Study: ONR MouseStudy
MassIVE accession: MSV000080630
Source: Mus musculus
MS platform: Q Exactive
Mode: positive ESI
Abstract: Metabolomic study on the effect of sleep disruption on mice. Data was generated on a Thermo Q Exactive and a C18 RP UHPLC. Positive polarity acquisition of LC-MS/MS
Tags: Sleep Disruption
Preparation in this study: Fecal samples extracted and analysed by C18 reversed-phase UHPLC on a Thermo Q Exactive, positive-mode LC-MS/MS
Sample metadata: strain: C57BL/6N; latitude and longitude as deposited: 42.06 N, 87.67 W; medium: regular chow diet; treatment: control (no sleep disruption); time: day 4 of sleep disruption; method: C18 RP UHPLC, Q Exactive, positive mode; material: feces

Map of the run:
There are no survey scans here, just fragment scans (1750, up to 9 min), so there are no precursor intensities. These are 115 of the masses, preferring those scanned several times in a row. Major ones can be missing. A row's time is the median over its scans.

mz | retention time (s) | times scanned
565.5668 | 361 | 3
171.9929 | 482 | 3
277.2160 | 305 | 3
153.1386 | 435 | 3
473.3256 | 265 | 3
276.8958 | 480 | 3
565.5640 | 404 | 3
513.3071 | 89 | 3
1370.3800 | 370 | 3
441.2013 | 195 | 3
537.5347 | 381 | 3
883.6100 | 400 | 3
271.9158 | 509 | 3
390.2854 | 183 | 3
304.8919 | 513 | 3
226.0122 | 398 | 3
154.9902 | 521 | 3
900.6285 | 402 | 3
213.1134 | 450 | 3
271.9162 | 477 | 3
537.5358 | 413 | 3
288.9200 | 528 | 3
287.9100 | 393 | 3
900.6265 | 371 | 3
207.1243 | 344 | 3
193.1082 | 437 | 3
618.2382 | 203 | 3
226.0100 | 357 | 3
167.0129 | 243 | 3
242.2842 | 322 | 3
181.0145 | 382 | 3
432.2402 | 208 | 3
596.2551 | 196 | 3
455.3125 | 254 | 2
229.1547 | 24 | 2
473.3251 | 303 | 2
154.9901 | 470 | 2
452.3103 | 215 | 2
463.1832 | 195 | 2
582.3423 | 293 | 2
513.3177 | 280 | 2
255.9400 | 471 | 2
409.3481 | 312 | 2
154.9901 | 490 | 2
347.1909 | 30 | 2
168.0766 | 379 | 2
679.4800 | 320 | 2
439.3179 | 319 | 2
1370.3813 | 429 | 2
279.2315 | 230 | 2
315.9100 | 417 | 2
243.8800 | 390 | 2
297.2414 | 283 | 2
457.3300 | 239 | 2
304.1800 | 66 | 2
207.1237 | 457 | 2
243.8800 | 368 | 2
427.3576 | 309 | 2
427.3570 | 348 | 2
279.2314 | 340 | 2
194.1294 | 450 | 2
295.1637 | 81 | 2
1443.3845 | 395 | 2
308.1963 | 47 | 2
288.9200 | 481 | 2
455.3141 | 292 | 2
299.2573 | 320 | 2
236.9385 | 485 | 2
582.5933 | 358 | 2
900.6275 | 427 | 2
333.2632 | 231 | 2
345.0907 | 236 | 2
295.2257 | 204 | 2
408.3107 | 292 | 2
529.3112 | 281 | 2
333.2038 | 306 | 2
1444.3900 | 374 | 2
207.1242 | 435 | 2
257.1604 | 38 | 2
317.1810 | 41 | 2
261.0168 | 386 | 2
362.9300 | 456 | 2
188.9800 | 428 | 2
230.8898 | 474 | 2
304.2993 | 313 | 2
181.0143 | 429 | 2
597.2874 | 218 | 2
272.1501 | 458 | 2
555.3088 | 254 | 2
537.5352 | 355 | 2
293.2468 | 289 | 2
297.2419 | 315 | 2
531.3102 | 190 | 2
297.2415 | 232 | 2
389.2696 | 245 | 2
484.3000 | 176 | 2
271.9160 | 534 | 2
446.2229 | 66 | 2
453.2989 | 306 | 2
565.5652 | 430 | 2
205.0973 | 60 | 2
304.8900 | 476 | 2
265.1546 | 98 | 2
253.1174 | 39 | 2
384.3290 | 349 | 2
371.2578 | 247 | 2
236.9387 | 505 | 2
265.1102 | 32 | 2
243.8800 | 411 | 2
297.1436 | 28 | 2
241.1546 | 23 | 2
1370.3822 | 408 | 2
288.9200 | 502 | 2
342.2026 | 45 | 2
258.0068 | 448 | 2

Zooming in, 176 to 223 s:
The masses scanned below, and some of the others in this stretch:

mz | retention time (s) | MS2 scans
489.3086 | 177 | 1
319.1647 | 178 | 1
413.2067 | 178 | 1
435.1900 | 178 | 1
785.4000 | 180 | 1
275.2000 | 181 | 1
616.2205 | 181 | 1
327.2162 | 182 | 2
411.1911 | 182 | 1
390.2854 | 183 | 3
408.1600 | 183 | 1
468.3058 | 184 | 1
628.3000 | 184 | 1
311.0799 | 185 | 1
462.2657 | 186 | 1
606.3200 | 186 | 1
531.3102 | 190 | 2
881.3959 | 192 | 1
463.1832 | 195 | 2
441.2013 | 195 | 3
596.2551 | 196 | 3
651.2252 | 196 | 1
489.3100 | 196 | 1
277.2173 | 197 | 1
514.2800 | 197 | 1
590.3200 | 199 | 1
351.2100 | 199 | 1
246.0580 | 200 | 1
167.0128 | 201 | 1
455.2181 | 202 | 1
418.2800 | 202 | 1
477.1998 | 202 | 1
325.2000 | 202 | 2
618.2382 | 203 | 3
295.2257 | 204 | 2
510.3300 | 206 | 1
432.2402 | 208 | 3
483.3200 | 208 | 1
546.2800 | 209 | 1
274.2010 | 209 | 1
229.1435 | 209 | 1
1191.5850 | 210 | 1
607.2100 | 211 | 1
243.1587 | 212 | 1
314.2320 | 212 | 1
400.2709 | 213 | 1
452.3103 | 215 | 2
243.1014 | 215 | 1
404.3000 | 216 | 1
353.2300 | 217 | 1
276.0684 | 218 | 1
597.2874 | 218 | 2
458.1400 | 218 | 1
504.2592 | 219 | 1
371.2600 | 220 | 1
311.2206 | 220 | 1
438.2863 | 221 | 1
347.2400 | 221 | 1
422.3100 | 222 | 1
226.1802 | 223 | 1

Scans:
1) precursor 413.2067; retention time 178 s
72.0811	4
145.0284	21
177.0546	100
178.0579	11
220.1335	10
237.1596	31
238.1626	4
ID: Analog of Diferuloyl putrescine (COc1cc(C=CC(=O)NCCCCNC(=O)C=Cc2ccc(O)c(OC)c2)ccc1O); mass difference -27.9949, -CO. Formula C23H28N2O5, [M+H]+. The formula is firmer than the structure.
Peak assignments: m/z 145.0284 C9H5O2+; m/z 177.0546 C10H9O3+; m/z 220.1335 C13H18NO2+; m/z 237.1596 C13H21N2O2+

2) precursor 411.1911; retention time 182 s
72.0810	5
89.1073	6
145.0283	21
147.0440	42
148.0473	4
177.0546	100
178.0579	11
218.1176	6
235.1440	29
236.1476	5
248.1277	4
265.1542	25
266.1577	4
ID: Composition C23H27N2O5+; not identified further. Confidence 1.00. Class: Cinnamic acids and derivatives.
Peak assignments: m/z 72.0810 C4H10N+; m/z 89.1073 C4H13N2+; m/z 145.0283 C9H5O2+; m/z 147.0440 C9H7O2+; m/z 177.0546 C10H9O3+; m/z 218.1176 C13H16NO2+; m/z 235.1440 C13H19N2O2+; m/z 265.1542 C14H21N2O3+

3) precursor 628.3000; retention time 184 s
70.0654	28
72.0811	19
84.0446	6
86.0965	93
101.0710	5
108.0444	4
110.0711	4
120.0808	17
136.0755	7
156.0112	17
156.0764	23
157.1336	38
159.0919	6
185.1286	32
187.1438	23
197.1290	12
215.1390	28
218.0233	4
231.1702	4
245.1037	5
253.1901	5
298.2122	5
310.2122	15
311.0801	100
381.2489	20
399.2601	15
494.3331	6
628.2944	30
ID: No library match. No confident formula. Low-mass fragments fit 159.0919 C10H11N2+, 156.0764 C6H10N3O2+, 120.0808 C8H10N+, 101.0710 C4H9N2O+, 86.0965 C5H12N+, 84.0446 C4H6NO+, 72.0811 C4H10N+, 70.0654 C4H8N+. Often a marker: 120.0808 (phenylalanine immonium), 86.0965 (leucine or isoleucine immonium), 70.0654 (proline immonium); isomers are possible.

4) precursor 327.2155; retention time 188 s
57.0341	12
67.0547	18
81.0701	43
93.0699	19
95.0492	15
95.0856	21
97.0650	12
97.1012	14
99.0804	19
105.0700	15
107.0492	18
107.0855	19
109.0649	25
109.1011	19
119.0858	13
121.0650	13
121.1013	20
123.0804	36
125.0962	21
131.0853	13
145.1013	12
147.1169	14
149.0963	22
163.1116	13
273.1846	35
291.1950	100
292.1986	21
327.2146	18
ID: Composition C18H31O5+; not identified further. Confidence 1.00.
Peak assignments: m/z 57.0341 C3H5O+; m/z 67.0547 C5H7+; m/z 81.0701 C6H9+; m/z 93.0699 C7H9+; m/z 95.0492 C6H7O+; m/z 95.0856 C7H11+; m/z 97.0650 C6H9O+; m/z 97.1012 C7H13+; m/z 99.0804 C6H11O+; m/z 105.0700 C8H9+; m/z 107.0492 C7H7O+; m/z 107.0855 C8H11+; m/z 109.0649 C7H9O+; m/z 109.1011 C8H13+; m/z 119.0858 C9H11+; m/z 121.0650 C8H9O+; m/z 121.1013 C9H13+; m/z 123.0804 C8H11O+; m/z 125.0962 C8H13O+; m/z 131.0853 C10H11+; m/z 145.1013 C11H13+; m/z 147.1169 C11H15+; m/z 149.0963 C10H13O+; m/z 163.1116 C11H15O+; m/z 273.1846 C18H25O2+ (3 H2O lost); m/z 291.1950 C18H27O3+ (2 H2O lost); m/z 327.2146 C18H31O5+ (precursor)

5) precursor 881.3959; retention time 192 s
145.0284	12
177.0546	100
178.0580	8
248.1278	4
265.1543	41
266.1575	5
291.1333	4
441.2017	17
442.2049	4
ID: Composition C48H57N4O12+; not identified further. Confidence 0.97. Class: Cinnamic acids and derivatives.
Peak assignments: m/z 145.0284 C9H5O2+; m/z 177.0546 C10H9O3+; m/z 248.1278 C14H18NO3+; m/z 265.1543 C14H21N2O3+; m/z 291.1333 C15H19N2O4+; m/z 441.2017 C24H29N2O6+

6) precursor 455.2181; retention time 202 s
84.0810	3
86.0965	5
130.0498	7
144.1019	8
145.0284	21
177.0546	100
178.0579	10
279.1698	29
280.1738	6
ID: Level 3: related to the [M+H]+ ion of Diferuloyl putrescine, COc1cc(C=CC(=O)NCCCCNC(=O)C=Cc2ccc(O)c(OC)c2)ccc1O, with +CH2 (+14.0157 Da). So [M+H]+ of C25H30N2O6. Treat the relationship as a lead only.
Peak assignments: m/z 145.0284 C9H5O2+; m/z 177.0546 C10H9O3+; m/z 279.1698 C15H23N2O3+

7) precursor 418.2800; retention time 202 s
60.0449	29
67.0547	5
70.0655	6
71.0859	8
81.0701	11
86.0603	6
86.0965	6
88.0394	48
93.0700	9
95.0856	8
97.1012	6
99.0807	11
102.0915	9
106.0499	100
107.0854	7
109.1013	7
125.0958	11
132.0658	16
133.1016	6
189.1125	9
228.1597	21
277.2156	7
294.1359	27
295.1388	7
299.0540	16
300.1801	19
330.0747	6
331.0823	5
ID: C21H40NO7+; most likely C21H39NO7 as [M+H]+. No structure assigned. Confidence 0.95.
Peak assignments: m/z 60.0449 C2H6NO+; m/z 67.0547 C5H7+; m/z 70.0655 C4H8N+; m/z 71.0859 C5H11+; m/z 81.0701 C6H9+; m/z 86.0603 C4H8NO+; m/z 86.0965 C5H12N+; m/z 88.0394 C3H6NO2+; m/z 93.0700 C7H9+; m/z 95.0856 C7H11+; m/z 97.1012 C7H13+; m/z 99.0807 C6H11O+; m/z 102.0915 C5H12NO+; m/z 106.0499 C3H8NO3+; m/z 107.0854 C8H11+; m/z 109.1013 C8H13+; m/z 125.0958 C8H13O+; m/z 132.0658 C5H10NO3+; m/z 133.1016 C10H13+; m/z 189.1125 C9H17O4+; m/z 228.1597 C12H22NO3+; m/z 277.2156 C18H29O2+; m/z 300.1801 C15H26NO5+

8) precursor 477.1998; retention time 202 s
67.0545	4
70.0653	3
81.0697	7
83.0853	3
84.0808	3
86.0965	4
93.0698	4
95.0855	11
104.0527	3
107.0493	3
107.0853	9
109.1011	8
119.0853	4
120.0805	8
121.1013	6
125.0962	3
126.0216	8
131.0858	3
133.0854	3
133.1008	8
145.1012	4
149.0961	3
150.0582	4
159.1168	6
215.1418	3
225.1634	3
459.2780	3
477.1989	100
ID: Comes out with scan 6, and the two masses fit one molecule, C25H30N2O6, as [M+H]+ there and [M+Na]+ here. That would make the ion C25H30N2NaO6+.
Peak assignments: m/z 67.0545 C5H7+; m/z 70.0653 C4H8N+; m/z 81.0697 C6H9+; m/z 83.0853 C6H11+; m/z 84.0808 C5H10N+; m/z 86.0965 C5H12N+; m/z 93.0698 C7H9+; m/z 95.0855 C7H11+; m/z 107.0493 C7H7O+; m/z 107.0853 C8H11+; m/z 109.1011 C8H13+; m/z 119.0853 C9H11+; m/z 120.0805 C8H10N+; m/z 121.1013 C9H13+; m/z 125.0962 C8H13O+; m/z 131.0858 C10H11+; m/z 133.1008 C10H13+; m/z 145.1012 C11H13+; m/z 149.0961 C10H13O+; m/z 159.1168 C12H15+; m/z 225.1634 C17H21+; m/z 477.1989 C25H30N2NaO6+ (precursor)

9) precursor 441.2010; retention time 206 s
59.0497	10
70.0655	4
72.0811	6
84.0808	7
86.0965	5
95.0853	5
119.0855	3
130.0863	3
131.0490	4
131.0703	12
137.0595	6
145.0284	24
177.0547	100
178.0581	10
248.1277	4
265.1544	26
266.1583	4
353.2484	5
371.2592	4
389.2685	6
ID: [M+H]+ of C24H28N2O6: Diferuloyl putrescine, COc1cc(C=CC(=O)NCCCCNC(=O)C=Cc2ccc(O)c(OC)c2)ccc1O. Confidence 0.91. Class: Cinnamic acids and derivatives.
Candidates for C24H28N2O6 [M+H]+, with the chance of each: Diferuloyl putrescine, COc1cc(C=CC(=O)NCCCCNC(=O)C=Cc2ccc(O)c(OC)c2)ccc1O: 91%; something else: 9%
Peak assignments: m/z 59.0497 C3H7O+; m/z 72.0811 C4H10N+; m/z 84.0808 C5H10N+; m/z 86.0965 C5H12N+; m/z 95.0853 C7H11+; m/z 131.0703 C6H11O3+; m/z 137.0595 C8H9O2+; m/z 145.0284 C9H5O2+; m/z 177.0547 C10H9O3+ feruloyl acylium; m/z 248.1277 C14H18NO3+ (*CCCCNC(=O)C=Cc1ccc(O)c(OC)c1); m/z 265.1544 C14H21N2O3+ (*NCCCCNC(=O)C=Cc1ccc(O)c(OC)c1)

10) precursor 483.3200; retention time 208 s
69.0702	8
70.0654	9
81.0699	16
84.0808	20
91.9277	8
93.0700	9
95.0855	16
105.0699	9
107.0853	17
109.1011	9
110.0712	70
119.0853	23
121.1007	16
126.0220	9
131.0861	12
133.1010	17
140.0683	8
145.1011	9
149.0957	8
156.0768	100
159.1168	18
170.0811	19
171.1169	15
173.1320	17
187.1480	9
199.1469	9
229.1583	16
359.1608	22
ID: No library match. No confident formula. Low-mass fragments fit 173.1320 C13H17+, 171.1169 C13H15+, 159.1168 C12H15+, 145.1011 C11H13+, 133.1010 C10H13+, 131.0861 C10H11+, 121.1007 C9H13+, 119.0853 C9H11+, 109.1011 C8H13+, 107.0853 C8H11+, 105.0699 C8H9+, 95.0855 C7H11+, 93.0700 C7H9+, 84.0808 C5H10N+, 81.0699 C6H9+, 70.0654 C4H8N+, 69.0702 C5H9+. Often a marker: 84.0808 (lysine or pipecolate immonium); isomers are possible.

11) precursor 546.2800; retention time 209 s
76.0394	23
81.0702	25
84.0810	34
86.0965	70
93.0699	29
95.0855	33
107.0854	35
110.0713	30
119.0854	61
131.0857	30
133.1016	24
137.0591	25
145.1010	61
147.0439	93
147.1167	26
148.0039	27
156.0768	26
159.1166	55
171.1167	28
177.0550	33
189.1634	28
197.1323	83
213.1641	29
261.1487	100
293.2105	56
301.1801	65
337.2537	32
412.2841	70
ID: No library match. No confident formula. Low-mass fragments fit 171.1167 C13H15+, 159.1166 C12H15+, 147.1167 C11H15+, 145.1010 C11H13+, 133.1016 C10H13+, 131.0857 C10H11+, 119.0854 C9H11+, 107.0854 C8H11+, 95.0855 C7H11+, 93.0699 C7H9+, 86.0965 C5H12N+, 84.0810 C5H10N+, 81.0702 C6H9+, 76.0394 C2H6NO2+. Often a marker: 86.0965 (leucine or isoleucine immonium), 84.0810 (lysine or pipecolate immonium); isomers are possible.

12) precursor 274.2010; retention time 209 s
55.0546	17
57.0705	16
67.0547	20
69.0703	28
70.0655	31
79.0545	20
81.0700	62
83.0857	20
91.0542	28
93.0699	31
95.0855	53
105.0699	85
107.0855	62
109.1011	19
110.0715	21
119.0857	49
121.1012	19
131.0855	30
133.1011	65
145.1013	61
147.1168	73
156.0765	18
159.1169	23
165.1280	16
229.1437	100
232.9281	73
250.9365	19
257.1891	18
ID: Composition C14H28NO4+; not identified further. Confidence 0.99.
Peak assignments: m/z 55.0546 C4H7+; m/z 57.0705 C4H9+; m/z 67.0547 C5H7+; m/z 69.0703 C5H9+; m/z 79.0545 C6H7+; m/z 81.0700 C6H9+; m/z 83.0857 C6H11+; m/z 91.0542 C7H7+; m/z 93.0699 C7H9+; m/z 95.0855 C7H11+; m/z 105.0699 C8H9+; m/z 107.0855 C8H11+; m/z 109.1011 C8H13+; m/z 119.0857 C9H11+; m/z 121.1012 C9H13+; m/z 131.0855 C10H11+; m/z 133.1011 C10H13+; m/z 145.1013 C11H13+; m/z 147.1168 C11H15+; m/z 159.1169 C12H15+; m/z 165.1280 C11H17O+; m/z 229.1437 C12H21O4+ (C2H7N lost)

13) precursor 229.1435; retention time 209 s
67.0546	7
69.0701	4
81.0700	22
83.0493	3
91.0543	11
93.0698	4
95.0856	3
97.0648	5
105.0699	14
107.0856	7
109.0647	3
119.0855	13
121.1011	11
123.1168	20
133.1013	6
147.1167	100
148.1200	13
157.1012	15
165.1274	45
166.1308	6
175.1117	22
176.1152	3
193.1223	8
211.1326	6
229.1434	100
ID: Composition C12H21O4+; not identified further. Confidence 1.00.
Peak assignments: m/z 67.0546 C5H7+; m/z 69.0701 C5H9+; m/z 81.0700 C6H9+; m/z 91.0543 C7H7+; m/z 97.0648 C6H9O+; m/z 105.0699 C8H9+; m/z 107.0856 C8H11+; m/z 119.0855 C9H11+; m/z 121.1011 C9H13+; m/z 123.1168 C9H15+; m/z 133.1013 C10H13+; m/z 147.1167 C11H15+; m/z 157.1012 C12H13+; m/z 165.1274 C11H17O+ (CH2O2 + H2O lost); m/z 175.1117 C12H15O+ (3 H2O lost); m/z 193.1223 C12H17O2+ (2 H2O lost); m/z 211.1326 C12H19O3+ (H2O lost); m/z 229.1434 C12H21O4+ (precursor)

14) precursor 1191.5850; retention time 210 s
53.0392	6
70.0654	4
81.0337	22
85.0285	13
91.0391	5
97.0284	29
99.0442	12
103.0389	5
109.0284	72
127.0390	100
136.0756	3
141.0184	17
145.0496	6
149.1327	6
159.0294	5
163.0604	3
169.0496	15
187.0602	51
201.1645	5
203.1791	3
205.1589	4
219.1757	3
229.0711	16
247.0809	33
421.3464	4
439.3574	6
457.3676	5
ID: Composition C57H91O26+; not identified further. Confidence 0.98.
Peak assignments: m/z 53.0392 C4H5+; m/z 81.0337 C5H5O+; m/z 85.0285 C4H5O2+; m/z 91.0391 C3H7O3+; m/z 97.0284 C5H5O2+; m/z 99.0442 C5H7O2+; m/z 103.0389 C4H7O3+; m/z 109.0284 C6H5O2+; m/z 127.0390 C6H7O3+; m/z 141.0184 C6H5O4+; m/z 145.0496 C6H9O4+; m/z 149.1327 C11H17+; m/z 159.0294 C6H7O5+; m/z 169.0496 C8H9O4+; m/z 187.0602 C8H11O5+; m/z 201.1645 C15H21+; m/z 229.0711 C10H13O6+; m/z 247.0809 C10H15O7+; m/z 439.3574 C30H47O2+; m/z 457.3676 C30H49O3+

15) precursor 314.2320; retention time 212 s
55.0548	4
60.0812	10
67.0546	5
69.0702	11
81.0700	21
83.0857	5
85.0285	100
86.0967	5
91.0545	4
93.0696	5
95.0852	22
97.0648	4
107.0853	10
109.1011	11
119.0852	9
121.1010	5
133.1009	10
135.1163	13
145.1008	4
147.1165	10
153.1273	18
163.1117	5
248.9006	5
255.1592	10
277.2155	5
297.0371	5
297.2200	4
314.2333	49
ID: CAR 10:1, C17H31NO4, [M+H]+; acylcarnitine by its class-specific fragments.
Peak assignments: m/z 60.0812 C3H10N+; m/z 67.0546 C5H7+; m/z 69.0702 C5H9+; m/z 81.0700 C6H9+; m/z 83.0857 C6H11+; m/z 85.0285 C4H5O2+; m/z 86.0967 C5H12N+; m/z 93.0696 C7H9+; m/z 95.0852 C7H11+; m/z 97.0648 C6H9O+; m/z 107.0853 C8H11+; m/z 109.1011 C8H13+; m/z 119.0852 C9H11+; m/z 121.1010 C9H13+; m/z 133.1009 C10H13+; m/z 135.1163 C10H15+; m/z 145.1008 C11H13+; m/z 147.1165 C11H15+; m/z 153.1273 C10H17O+; m/z 163.1117 C11H15O+; m/z 255.1592 C14H23O4+ (C3H9N lost); m/z 314.2333 C17H32NO4+ (precursor)

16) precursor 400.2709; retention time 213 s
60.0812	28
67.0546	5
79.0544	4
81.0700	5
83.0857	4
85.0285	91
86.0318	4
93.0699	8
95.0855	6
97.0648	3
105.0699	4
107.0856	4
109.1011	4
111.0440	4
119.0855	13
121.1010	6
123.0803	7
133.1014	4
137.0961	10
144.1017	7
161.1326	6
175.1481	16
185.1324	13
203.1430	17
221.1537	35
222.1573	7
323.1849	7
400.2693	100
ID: Level 3: CAR 14:2;O2 | C21H37NO6 | [M+H]+.
Peak assignments: m/z 60.0812 C3H10N+; m/z 67.0546 C5H7+; m/z 81.0700 C6H9+; m/z 83.0857 C6H11+; m/z 85.0285 C4H5O2+; m/z 93.0699 C7H9+; m/z 95.0855 C7H11+; m/z 105.0699 C8H9+; m/z 107.0856 C8H11+; m/z 109.1011 C8H13+; m/z 111.0440 C6H7O2+; m/z 119.0855 C9H11+; m/z 121.1010 C9H13+; m/z 123.0803 C8H11O+; m/z 137.0961 C9H13O+; m/z 144.1017 C7H14NO2+; m/z 161.1326 C12H17+; m/z 175.1481 C13H19+; m/z 185.1324 C14H17+; m/z 203.1430 C14H19O+; m/z 221.1537 C14H21O2+; m/z 323.1849 C18H27O5+; m/z 400.2693 C21H38NO6+ (precursor)

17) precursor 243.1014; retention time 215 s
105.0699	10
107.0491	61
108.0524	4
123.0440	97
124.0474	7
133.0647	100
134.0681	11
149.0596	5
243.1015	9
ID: Neutral formula C15H14O3 ([M+H]+); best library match Equol, SMILES Oc1ccc(C2COc3cc(O)ccc3C2)cc1.
Peak assignments: m/z 105.0699 C8H9+; m/z 107.0491 C7H7O+ hydroxybenzyl; m/z 123.0440 C7H7O2+; m/z 133.0647 C9H9O+; m/z 149.0596 C9H9O2+ (*C1COc2cc(O)ccc2C1); m/z 243.1015 C15H15O3+ (precursor)

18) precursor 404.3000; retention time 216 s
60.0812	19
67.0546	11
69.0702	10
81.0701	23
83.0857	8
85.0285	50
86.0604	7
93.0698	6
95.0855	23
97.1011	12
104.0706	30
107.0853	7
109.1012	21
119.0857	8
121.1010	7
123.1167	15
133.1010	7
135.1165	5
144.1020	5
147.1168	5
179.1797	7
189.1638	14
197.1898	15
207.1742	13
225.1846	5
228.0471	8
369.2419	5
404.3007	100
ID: Level 3: CAR 14:0;O2 | C21H41NO6 | [M+H]+.
Peak assignments: m/z 60.0812 C3H10N+; m/z 67.0546 C5H7+; m/z 69.0702 C5H9+; m/z 81.0701 C6H9+; m/z 83.0857 C6H11+; m/z 85.0285 C4H5O2+; m/z 86.0604 C4H8NO+; m/z 93.0698 C7H9+; m/z 95.0855 C7H11+; m/z 97.1011 C7H13+; m/z 104.0706 C4H10NO2+; m/z 107.0853 C8H11+; m/z 109.1012 C8H13+; m/z 119.0857 C9H11+; m/z 121.1010 C9H13+; m/z 123.1167 C9H15+; m/z 133.1010 C10H13+; m/z 135.1165 C10H15+; m/z 144.1020 C7H14NO2+; m/z 147.1168 C11H15+; m/z 179.1797 C13H23+; m/z 189.1638 C14H21+; m/z 197.1898 C13H25O+; m/z 207.1742 C14H23O+; m/z 225.1846 C14H25O2+; m/z 404.3007 C21H42NO6+ (precursor)

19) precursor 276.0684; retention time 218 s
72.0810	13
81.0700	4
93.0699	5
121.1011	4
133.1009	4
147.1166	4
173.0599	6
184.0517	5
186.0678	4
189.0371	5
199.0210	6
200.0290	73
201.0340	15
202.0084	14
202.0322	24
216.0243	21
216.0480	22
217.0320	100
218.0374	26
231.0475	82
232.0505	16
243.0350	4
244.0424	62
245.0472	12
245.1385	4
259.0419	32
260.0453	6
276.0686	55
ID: Composition C14H14NO3S+; not identified further. Confidence 0.90.
Peak assignments: m/z 81.0700 C6H9+; m/z 93.0699 C7H9+; m/z 173.0599 C11H9O2+; m/z 189.0371 C11H9OS+ (C3H5NO2 lost); m/z 199.0210 C12H7OS+ (C2H7NO2 lost); m/z 200.0290 C12H8OS+•; m/z 202.0084 C11H6O2S+•; m/z 216.0243 C12H8O2S+•; m/z 216.0480 C12H10NOS+ (C2H4O2 lost); m/z 217.0320 C12H9O2S+ (C2H5NO lost); m/z 231.0475 C13H11O2S+ (CH3NO lost); m/z 244.0424 C13H10NO2S+ (CH4O lost); m/z 259.0419 C14H11O3S+ (NH3 lost); m/z 276.0686 C14H14NO3S+ (precursor)

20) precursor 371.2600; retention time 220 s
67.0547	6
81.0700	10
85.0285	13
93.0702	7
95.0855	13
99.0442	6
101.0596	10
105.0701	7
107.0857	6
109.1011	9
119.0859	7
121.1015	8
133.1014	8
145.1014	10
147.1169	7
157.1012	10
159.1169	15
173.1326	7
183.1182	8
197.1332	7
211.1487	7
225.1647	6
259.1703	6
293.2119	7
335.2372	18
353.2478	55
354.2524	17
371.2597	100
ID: Composition C24H35O3+; not identified further. Confidence 1.00. Class: Steroids and steroid derivatives.
Peak assignments: m/z 67.0547 C5H7+; m/z 81.0700 C6H9+; m/z 85.0285 C4H5O2+; m/z 93.0702 C7H9+; m/z 95.0855 C7H11+; m/z 99.0442 C5H7O2+; m/z 101.0596 C5H9O2+; m/z 105.0701 C8H9+; m/z 107.0857 C8H11+; m/z 109.1011 C8H13+; m/z 119.0859 C9H11+; m/z 121.1015 C9H13+; m/z 133.1014 C10H13+; m/z 145.1014 C11H13+; m/z 147.1169 C11H15+; m/z 157.1012 C12H13+; m/z 159.1169 C12H15+; m/z 173.1326 C13H17+; m/z 197.1332 C15H17+; m/z 211.1487 C16H19+; m/z 225.1647 C17H21+; m/z 259.1703 C17H23O2+; m/z 293.2119 C18H29O3+ (C6H6 lost); m/z 335.2372 C24H31O+ (2 H2O lost); m/z 353.2478 C24H33O2+ (H2O lost); m/z 371.2597 C24H35O3+ (precursor)

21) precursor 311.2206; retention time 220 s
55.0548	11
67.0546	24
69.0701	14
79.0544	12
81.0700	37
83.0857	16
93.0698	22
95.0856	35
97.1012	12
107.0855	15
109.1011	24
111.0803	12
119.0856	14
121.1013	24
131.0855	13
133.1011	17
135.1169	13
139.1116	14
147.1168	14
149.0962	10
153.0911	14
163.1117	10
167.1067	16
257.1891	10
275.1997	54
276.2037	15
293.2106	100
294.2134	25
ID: Composition C18H31O4+; not identified further. Confidence 1.00.
Peak assignments: m/z 55.0548 C4H7+; m/z 67.0546 C5H7+; m/z 69.0701 C5H9+; m/z 79.0544 C6H7+; m/z 81.0700 C6H9+; m/z 83.0857 C6H11+; m/z 93.0698 C7H9+; m/z 95.0856 C7H11+; m/z 97.1012 C7H13+; m/z 107.0855 C8H11+; m/z 109.1011 C8H13+; m/z 111.0803 C7H11O+; m/z 119.0856 C9H11+; m/z 121.1013 C9H13+; m/z 131.0855 C10H11+; m/z 133.1011 C10H13+; m/z 135.1169 C10H15+; m/z 139.1116 C9H15O+; m/z 147.1168 C11H15+; m/z 149.0962 C10H13O+; m/z 153.0911 C9H13O2+; m/z 163.1117 C11H15O+; m/z 167.1067 C10H15O2+; m/z 257.1891 C18H25O+ (3 H2O lost); m/z 275.1997 C18H27O2+ (2 H2O lost); m/z 293.2106 C18H29O3+ (H2O lost)

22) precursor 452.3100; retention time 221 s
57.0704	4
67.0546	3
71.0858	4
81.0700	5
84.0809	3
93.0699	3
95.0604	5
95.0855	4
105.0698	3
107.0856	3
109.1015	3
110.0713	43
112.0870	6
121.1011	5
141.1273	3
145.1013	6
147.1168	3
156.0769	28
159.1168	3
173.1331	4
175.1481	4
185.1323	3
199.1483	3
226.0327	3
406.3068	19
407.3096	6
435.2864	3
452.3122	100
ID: C24H42N3O5+; most likely C24H41N3O5 as [M+H]+. No structure assigned. Confidence 0.88.
Candidates for C24H41N3O5 [M+H]+, with the chance of each: O=C(O)CCCCCCCCCCCCCCCCC(=O)NC(Cc1cnc[nH]1)C(=O)O (in silico): 21%; something else: 79%
Peak assignments: m/z 57.0704 C4H9+; m/z 67.0546 C5H7+; m/z 71.0858 C5H11+; m/z 81.0700 C6H9+; m/z 84.0809 C5H10N+; m/z 93.0699 C7H9+; m/z 95.0604 C5H7N2+; m/z 95.0855 C7H11+; m/z 105.0698 C8H9+; m/z 107.0856 C8H11+; m/z 109.1015 C8H13+; m/z 110.0713 C5H8N3+; m/z 112.0870 C5H10N3+; m/z 121.1011 C9H13+; m/z 141.1273 C9H17O+; m/z 145.1013 C11H13+; m/z 147.1168 C11H15+; m/z 156.0769 C6H10N3O2+; m/z 159.1168 C12H15+; m/z 173.1331 C13H17+; m/z 175.1481 C13H19+; m/z 185.1323 C14H17+; m/z 199.1483 C15H19+; m/z 406.3068 C23H40N3O3+ (CH2O2 lost); m/z 435.2864 C24H39N2O5+ (NH3 lost); m/z 452.3122 C24H42N3O5+ (precursor)

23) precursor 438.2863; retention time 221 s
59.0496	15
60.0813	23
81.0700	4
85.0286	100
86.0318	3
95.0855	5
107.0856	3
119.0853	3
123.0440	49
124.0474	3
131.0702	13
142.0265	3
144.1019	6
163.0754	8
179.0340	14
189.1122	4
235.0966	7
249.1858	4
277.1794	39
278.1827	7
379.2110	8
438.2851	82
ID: CAR 17:4;O2, C24H39NO6, [M+H]+; acylcarnitine by its class-specific fragments.
Peak assignments: m/z 59.0496 C3H7O+; m/z 60.0813 C3H10N+; m/z 85.0286 C4H5O2+; m/z 95.0855 C7H11+; m/z 123.0440 C7H7O2+; m/z 131.0702 C6H11O3+; m/z 144.1019 C7H14NO2+; m/z 163.0754 C10H11O2+; m/z 179.0340 C9H7O4+; m/z 235.0966 C13H15O4+; m/z 249.1858 C16H25O2+; m/z 277.1794 C17H25O3+; m/z 379.2110 C21H31O6+ (C3H9N lost); m/z 438.2851 C24H40NO6+ (precursor)

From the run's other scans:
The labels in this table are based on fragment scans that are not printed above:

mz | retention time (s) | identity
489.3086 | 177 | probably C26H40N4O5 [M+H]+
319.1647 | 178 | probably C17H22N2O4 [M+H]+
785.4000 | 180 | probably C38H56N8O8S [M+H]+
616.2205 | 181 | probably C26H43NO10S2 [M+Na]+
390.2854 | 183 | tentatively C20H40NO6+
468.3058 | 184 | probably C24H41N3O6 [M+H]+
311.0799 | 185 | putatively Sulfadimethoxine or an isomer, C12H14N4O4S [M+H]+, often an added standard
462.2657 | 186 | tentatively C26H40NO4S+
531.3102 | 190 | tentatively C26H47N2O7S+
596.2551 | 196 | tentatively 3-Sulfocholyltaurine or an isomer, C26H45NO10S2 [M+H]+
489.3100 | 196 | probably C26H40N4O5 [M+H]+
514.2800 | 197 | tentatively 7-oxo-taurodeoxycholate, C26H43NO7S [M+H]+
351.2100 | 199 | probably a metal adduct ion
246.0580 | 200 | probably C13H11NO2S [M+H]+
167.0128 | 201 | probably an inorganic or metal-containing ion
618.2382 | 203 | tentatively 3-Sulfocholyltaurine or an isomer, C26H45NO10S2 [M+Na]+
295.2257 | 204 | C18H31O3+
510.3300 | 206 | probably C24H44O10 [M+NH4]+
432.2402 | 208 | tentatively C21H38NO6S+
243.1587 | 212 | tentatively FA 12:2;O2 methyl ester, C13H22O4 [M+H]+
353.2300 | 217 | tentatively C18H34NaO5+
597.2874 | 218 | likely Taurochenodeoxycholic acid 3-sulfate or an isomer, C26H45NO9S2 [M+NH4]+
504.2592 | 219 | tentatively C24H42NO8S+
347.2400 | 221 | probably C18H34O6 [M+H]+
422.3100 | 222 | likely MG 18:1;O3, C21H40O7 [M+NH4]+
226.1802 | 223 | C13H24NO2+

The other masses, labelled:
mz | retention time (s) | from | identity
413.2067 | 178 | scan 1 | probably C23H28N2O5 [M+H]+
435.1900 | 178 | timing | probably [M+Na]+ of the molecule that gives 413.2067 (C23H28N2O5)
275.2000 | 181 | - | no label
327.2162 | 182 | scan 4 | C18H31O5+
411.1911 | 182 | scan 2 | C23H27N2O5+
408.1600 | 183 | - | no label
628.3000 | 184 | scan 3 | no label
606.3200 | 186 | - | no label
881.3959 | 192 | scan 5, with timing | probably [2M+H]+ of the molecule that gives 441.2013 (Diferuloyl putrescine)
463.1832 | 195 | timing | probably [M+Na]+ of the molecule that gives 441.2013 (Diferuloyl putrescine)
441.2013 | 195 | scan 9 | Diferuloyl putrescine, C24H28N2O6 [M+H]+
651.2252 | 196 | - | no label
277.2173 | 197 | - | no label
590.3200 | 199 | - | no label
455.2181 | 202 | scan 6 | probably C25H30N2O6 [M+H]+
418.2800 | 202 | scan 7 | probably C21H39NO7 [M+H]+
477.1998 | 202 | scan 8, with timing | probably [M+Na]+ of the molecule that gives 455.2181 (C25H30N2O6)
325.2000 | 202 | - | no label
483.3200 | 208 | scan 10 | no label
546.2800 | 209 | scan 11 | no label
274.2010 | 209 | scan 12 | C14H28NO4+
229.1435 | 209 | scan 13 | C12H21O4+
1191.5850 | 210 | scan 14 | C57H91O26+
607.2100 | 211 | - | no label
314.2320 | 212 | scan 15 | CAR 10:1, C17H31NO4 [M+H]+
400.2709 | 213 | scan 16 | CAR 14:2;O2, C21H37NO6 [M+H]+
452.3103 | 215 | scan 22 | probably C24H41N3O5 [M+H]+
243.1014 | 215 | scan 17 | putatively Equol, C15H14O3 [M+H]+
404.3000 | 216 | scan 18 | CAR 14:0;O2, C21H41NO6 [M+H]+
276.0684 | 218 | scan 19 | C14H14NO3S+
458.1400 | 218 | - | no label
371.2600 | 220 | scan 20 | C24H35O3+
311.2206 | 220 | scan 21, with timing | probably [M+H-2H2O]+ of the molecule that gives 347.2400 (C18H34O6)
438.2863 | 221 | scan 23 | CAR 17:4;O2, C24H39NO6 [M+H]+

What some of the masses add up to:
- At 178 s, 2 masses probably come from one molecule, C23H28N2O5: 413.2067 [M+H]+ and 435.1900 [M+Na]+.
- At 195 s, 3 masses probably come from one molecule, Diferuloyl putrescine (C24H28N2O6): 441.2013 [M+H]+, 463.1832 [M+Na]+ and 881.3959 [2M+H]+.
- At 202 s, 2 masses probably come from one molecule, C25H30N2O6: 455.2181 [M+H]+ and 477.1998 [M+Na]+.
- At 221 s, 2 masses probably come from one molecule, C18H34O6: 347.2400 [M+H]+ and 311.2206 [M+H-2H2O]+.